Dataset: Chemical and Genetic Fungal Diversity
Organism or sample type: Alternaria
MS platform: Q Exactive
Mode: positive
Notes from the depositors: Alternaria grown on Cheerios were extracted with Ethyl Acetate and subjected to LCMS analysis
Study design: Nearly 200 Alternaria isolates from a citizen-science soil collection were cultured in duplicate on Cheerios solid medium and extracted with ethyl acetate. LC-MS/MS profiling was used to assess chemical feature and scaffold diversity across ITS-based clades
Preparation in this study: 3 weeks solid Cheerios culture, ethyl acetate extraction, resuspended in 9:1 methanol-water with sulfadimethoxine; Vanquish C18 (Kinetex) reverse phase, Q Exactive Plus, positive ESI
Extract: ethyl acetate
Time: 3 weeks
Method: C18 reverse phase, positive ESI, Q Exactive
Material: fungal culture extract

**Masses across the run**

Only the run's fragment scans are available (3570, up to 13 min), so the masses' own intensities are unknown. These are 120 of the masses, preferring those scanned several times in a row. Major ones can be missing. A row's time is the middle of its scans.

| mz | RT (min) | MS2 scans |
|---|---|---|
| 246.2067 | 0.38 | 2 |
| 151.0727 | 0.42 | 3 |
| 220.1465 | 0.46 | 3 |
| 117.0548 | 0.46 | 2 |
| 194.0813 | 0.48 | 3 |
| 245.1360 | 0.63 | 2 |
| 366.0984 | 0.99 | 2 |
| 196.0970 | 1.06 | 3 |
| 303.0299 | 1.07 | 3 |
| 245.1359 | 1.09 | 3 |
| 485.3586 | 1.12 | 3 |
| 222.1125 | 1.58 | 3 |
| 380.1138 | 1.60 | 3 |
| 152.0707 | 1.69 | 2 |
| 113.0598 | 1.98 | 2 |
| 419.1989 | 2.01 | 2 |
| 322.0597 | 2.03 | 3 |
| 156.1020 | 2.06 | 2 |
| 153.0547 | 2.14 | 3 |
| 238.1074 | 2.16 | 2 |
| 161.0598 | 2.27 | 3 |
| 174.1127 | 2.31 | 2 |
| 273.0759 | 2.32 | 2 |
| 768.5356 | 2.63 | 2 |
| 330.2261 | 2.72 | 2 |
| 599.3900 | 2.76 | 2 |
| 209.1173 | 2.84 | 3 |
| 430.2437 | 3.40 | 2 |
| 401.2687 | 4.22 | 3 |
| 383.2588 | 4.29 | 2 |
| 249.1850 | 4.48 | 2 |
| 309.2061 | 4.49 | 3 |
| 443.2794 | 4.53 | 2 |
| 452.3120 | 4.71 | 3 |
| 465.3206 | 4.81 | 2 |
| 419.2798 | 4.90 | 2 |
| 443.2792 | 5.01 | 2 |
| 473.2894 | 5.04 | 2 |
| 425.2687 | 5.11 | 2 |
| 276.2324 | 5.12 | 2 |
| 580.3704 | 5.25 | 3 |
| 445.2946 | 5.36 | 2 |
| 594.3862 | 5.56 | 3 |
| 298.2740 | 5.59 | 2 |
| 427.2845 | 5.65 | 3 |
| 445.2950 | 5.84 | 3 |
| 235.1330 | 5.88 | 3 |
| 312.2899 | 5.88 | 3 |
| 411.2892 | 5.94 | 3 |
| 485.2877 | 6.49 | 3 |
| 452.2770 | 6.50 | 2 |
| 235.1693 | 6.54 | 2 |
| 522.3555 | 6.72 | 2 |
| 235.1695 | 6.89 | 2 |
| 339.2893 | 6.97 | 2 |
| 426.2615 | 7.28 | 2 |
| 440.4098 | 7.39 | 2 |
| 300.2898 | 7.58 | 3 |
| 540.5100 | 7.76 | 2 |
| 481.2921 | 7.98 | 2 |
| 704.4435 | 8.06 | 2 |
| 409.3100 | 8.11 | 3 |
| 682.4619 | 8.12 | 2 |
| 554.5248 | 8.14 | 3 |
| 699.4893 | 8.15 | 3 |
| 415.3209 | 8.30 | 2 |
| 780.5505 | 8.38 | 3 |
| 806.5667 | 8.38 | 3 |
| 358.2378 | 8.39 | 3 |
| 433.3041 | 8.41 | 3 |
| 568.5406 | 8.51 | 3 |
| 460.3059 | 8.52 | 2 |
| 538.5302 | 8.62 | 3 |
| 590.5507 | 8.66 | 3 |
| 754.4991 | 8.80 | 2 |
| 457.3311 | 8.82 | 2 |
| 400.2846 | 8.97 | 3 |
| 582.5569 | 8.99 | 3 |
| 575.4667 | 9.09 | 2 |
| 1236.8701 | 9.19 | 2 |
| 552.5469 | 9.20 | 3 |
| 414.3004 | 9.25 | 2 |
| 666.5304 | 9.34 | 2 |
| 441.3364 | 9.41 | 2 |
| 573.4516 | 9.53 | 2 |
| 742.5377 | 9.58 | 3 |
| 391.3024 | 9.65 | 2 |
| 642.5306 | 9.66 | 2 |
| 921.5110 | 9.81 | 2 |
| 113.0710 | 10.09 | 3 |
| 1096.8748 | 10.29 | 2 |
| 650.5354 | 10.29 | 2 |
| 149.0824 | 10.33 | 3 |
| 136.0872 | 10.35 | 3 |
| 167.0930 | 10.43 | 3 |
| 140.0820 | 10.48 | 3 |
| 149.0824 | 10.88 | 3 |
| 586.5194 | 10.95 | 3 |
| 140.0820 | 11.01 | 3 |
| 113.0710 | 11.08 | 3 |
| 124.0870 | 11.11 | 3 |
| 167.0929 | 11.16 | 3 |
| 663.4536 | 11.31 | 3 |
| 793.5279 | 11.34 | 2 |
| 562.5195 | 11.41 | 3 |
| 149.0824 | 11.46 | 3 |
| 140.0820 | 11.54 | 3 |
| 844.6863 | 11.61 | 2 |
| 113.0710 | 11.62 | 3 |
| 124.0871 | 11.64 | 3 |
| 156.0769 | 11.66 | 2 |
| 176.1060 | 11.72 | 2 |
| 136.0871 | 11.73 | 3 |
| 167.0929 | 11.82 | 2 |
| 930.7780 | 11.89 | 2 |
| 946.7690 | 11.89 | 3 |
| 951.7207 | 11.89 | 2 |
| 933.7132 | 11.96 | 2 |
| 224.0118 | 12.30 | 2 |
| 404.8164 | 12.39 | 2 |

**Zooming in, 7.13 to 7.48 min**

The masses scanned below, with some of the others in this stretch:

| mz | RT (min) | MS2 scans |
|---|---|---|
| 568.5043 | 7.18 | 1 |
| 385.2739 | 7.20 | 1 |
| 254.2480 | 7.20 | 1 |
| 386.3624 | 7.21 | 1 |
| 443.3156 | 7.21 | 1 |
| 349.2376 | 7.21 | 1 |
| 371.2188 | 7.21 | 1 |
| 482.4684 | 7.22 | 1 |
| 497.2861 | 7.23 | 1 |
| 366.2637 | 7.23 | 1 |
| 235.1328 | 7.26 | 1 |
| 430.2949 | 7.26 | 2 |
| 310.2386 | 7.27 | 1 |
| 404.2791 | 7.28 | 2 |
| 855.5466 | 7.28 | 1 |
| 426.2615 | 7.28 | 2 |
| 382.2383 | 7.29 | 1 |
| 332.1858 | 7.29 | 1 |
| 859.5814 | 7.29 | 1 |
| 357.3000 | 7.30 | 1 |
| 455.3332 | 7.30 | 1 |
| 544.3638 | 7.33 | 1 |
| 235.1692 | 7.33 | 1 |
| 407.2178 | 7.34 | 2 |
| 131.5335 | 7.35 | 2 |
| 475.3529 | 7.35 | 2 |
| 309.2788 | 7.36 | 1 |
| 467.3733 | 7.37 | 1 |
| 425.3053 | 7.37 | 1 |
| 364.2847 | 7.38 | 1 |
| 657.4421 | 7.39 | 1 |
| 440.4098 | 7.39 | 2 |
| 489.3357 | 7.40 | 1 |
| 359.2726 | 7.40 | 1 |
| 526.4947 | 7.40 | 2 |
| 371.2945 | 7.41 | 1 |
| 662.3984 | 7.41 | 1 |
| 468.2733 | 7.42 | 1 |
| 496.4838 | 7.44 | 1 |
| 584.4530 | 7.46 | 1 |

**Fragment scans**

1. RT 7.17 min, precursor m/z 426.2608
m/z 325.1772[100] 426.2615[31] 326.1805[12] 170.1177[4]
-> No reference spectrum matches. Ranked ion formulas (unconfirmed): C19H41NO7P+ 0.68. If right, neutral C19H40NO7P, [M+H]+.

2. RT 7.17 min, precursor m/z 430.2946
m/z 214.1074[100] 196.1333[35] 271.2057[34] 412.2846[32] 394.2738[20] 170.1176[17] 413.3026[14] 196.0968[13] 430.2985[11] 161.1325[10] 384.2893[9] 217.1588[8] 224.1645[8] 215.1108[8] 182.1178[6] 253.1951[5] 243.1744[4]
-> C26H40NO4+; most likely C26H39NO4 as [M+H]+. No structure assigned. Confidence 0.98.
Ranked candidates for C26H39NO4 [M+H]+:
  0.47 CCC(C)c1c(O)c(C(=O)C2C3C(C)CC(C)CC3C=CC2C2(C)OC2C)c(O)n1C
  0.15 CC(C)CC1C(=O)C(=C(O)C2C3C(C)CC(C)CC3C=CC2C2(C)OC2C)C(=O)N1C
  0.10 C=C(C(C)O)C1C=CC2CC(C)CC(C)C2C1C(O)=C1C(=O)C(C(C)CC)N(C)C1=O
  0.09 CCC(C)C1C(=O)C2(C(=O)C3C4C(C)CC(C)CC4C=CC3C(C)(O)C2C)C(=O)N1C
  0.19 none of these

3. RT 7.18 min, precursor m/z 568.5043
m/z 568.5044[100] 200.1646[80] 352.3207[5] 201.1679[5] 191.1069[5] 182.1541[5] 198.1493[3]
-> Formula only (level 4): C33H65N3O4, [M+H]+.

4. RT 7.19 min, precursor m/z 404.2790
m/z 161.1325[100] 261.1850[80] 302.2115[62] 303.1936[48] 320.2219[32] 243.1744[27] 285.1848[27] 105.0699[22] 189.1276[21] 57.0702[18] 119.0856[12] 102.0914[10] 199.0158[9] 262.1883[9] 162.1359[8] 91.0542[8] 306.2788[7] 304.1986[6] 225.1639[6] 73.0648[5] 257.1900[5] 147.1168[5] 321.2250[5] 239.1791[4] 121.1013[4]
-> Best ion formula, uncertain: C24H38NO4+. Another ion of the same compound would help confirm this. Confidence 0.53.

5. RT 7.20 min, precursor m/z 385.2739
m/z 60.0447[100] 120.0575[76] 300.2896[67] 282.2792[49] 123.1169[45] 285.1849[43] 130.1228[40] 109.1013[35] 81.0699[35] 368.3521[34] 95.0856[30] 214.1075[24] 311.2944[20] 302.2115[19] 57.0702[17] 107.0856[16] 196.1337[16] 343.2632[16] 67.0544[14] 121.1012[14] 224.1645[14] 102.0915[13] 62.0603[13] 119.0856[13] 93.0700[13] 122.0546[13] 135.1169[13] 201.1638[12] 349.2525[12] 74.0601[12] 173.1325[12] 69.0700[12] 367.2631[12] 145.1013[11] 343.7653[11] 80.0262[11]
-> Best ion formula, uncertain: C25H37O3+. Confidence 0.78.

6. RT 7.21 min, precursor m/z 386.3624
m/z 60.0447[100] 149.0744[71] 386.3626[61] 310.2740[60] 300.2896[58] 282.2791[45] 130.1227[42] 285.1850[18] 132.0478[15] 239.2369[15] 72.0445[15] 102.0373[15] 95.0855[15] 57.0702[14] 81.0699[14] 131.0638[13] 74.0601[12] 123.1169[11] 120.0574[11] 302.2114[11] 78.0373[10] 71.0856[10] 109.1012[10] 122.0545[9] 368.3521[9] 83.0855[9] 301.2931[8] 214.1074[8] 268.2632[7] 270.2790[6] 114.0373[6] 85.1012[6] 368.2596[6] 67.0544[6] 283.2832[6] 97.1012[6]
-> Composition C23H48NO3+; not identified further. Confidence 0.96.

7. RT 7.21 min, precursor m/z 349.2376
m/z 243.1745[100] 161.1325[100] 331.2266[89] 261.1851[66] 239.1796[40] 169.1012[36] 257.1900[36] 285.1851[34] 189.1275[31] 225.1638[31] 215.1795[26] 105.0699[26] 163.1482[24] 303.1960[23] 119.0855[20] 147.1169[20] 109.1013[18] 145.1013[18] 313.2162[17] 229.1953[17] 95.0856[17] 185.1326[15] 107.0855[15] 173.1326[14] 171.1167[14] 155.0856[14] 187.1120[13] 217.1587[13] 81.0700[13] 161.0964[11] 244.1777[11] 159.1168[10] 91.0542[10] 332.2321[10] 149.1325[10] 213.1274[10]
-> Composition C21H33O4+; not identified further. Confidence 1.00.

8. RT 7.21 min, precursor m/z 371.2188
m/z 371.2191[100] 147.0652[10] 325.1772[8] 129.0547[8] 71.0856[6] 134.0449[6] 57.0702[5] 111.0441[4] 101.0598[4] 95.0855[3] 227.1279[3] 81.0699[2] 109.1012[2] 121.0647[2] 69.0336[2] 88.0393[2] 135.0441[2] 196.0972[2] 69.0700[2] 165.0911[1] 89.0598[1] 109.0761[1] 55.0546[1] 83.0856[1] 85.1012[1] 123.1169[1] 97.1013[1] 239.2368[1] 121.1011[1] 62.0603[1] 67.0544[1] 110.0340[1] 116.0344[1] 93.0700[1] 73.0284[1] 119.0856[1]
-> C21H32NaO4+; most likely C21H32O4 as [M+Na]+. No structure assigned. This scan alone may not settle the call. Confidence 0.71.

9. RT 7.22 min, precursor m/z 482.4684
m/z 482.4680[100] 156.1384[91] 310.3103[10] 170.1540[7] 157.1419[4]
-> Best ion formula, uncertain: C29H60N3O2+. Confidence 0.52.

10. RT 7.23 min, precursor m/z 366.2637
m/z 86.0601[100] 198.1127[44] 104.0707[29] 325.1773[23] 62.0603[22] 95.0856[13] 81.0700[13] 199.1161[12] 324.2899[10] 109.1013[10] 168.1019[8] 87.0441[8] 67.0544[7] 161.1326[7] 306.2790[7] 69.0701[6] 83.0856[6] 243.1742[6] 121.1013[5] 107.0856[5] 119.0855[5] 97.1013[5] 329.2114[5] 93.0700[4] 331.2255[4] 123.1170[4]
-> Comes out with scan 8, and the two masses fit one molecule, C21H32O4, as [M+Na]+ there and [M+NH4]+ here. So this ion is probably C21H36NO4+.

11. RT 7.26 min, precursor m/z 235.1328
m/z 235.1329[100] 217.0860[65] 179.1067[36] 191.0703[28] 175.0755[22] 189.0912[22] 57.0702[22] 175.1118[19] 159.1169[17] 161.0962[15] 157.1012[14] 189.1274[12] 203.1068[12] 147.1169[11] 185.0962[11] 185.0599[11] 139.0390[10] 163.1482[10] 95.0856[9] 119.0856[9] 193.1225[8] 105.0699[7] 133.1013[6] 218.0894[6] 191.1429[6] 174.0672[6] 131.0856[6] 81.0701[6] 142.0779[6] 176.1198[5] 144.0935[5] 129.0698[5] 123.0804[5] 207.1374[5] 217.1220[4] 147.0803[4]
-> Composition C14H19O3+; not identified further. Confidence 0.99.

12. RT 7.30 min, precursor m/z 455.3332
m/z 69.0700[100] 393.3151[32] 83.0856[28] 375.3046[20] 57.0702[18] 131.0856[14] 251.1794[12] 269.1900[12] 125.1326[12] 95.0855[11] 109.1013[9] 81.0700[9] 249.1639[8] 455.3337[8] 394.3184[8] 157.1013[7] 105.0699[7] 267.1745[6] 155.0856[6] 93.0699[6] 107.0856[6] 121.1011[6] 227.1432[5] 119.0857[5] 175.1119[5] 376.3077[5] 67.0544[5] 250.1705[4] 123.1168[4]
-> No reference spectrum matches. Ranked ion formulas (unconfirmed): C30H47OS+ 0.14. Low-mass fragments fit 131.0856 C10H11+, 125.1326 C9H17+, 83.0856 C6H11+, 69.0700 C5H9+, 57.0702 C4H9+.

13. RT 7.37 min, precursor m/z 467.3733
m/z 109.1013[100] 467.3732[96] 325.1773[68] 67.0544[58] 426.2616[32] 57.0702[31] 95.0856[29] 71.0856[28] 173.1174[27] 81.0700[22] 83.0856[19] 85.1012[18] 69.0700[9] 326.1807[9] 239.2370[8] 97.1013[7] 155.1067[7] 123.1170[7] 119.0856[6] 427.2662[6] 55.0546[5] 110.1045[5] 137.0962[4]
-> Best ion formula, uncertain: C28H51O5+.

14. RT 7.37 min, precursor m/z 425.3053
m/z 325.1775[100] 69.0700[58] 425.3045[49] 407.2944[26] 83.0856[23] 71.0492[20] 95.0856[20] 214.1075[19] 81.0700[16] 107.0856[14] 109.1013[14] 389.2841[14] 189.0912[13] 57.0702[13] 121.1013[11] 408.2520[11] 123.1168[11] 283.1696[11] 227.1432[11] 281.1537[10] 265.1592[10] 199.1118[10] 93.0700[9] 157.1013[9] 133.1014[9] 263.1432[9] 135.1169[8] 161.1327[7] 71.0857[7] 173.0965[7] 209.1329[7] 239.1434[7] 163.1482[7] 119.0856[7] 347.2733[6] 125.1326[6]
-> Composition C28H41O3+; not identified further. Confidence 1.00. Likely class: Steroids and steroid derivatives.

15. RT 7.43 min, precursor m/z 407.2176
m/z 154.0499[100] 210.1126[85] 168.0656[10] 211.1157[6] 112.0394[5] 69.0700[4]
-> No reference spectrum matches. Ranked ion formulas (unconfirmed): C21H31N2O6+ 0.53. Low-mass fragments fit 168.0656 C8H10NO3+, 154.0499 C7H8NO3+, 112.0394 C5H6NO2+.

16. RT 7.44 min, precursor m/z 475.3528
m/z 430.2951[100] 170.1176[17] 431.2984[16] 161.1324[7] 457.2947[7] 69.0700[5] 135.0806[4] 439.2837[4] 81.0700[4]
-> Best ion formula, uncertain: C28H47N2O4+. Confidence 0.63.

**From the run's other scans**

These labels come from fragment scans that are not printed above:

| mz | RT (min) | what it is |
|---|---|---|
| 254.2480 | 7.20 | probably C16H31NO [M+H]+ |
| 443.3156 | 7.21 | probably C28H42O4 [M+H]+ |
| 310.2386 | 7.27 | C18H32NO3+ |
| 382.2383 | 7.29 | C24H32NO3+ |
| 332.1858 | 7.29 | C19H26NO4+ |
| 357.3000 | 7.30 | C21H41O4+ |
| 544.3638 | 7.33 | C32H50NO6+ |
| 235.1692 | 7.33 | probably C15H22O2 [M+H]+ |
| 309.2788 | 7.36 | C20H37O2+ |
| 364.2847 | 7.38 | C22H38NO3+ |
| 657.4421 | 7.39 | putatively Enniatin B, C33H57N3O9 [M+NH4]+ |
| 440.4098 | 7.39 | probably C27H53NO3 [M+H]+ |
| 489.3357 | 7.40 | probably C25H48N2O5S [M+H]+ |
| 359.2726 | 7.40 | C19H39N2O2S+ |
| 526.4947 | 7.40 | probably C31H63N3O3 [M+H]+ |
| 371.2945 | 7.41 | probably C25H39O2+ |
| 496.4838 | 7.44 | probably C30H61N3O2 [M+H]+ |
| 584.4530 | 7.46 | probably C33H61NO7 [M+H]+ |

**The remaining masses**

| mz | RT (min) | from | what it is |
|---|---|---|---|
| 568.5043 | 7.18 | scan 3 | probably C33H65N3O4 [M+H]+ |
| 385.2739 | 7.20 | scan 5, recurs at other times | tentatively C25H37O3+ (perhaps background, or a peak's tail) |
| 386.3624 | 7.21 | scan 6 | C23H48NO3+ |
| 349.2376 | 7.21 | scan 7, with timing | probably [M+H]+ of the molecule that gives 371.2188 (C21H32O4) |
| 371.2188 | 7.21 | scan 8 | probably C21H32O4 [M+Na]+ |
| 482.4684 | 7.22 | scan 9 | tentatively C29H60N3O2+ |
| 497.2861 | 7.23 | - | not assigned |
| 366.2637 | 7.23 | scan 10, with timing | probably [M+NH4]+ of the molecule that gives 371.2188 (C21H32O4) |
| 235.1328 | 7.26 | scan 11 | C14H19O3+ |
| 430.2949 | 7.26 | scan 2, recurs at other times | probably C26H39NO4 [M+H]+ (perhaps background, or a peak's tail) |
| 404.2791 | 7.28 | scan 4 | tentatively C24H38NO4+ |
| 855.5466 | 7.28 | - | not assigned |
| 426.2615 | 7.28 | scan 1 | not assigned |
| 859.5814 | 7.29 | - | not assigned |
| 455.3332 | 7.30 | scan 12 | not assigned |
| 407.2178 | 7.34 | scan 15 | not assigned |
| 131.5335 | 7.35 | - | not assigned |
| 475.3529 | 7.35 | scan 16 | tentatively C28H47N2O4+ |
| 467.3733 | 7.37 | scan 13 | tentatively C28H51O5+ |
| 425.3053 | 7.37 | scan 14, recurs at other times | C28H41O3+ (perhaps background, or a peak's tail) |
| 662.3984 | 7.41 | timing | probably [M+Na]+ of the molecule that gives 657.4421 (putatively Enniatin B) |
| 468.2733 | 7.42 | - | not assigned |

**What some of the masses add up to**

- At 7.21 min, 3 masses probably come from one molecule, C21H32O4: 371.2188 [M+Na]+, 349.2376 [M+H]+ and 366.2637 [M+NH4]+.
- At 7.39 min, 2 masses probably come from one molecule, putatively Enniatin B (C33H57N3O9): 657.4421 [M+NH4]+ and 662.3984 [M+Na]+.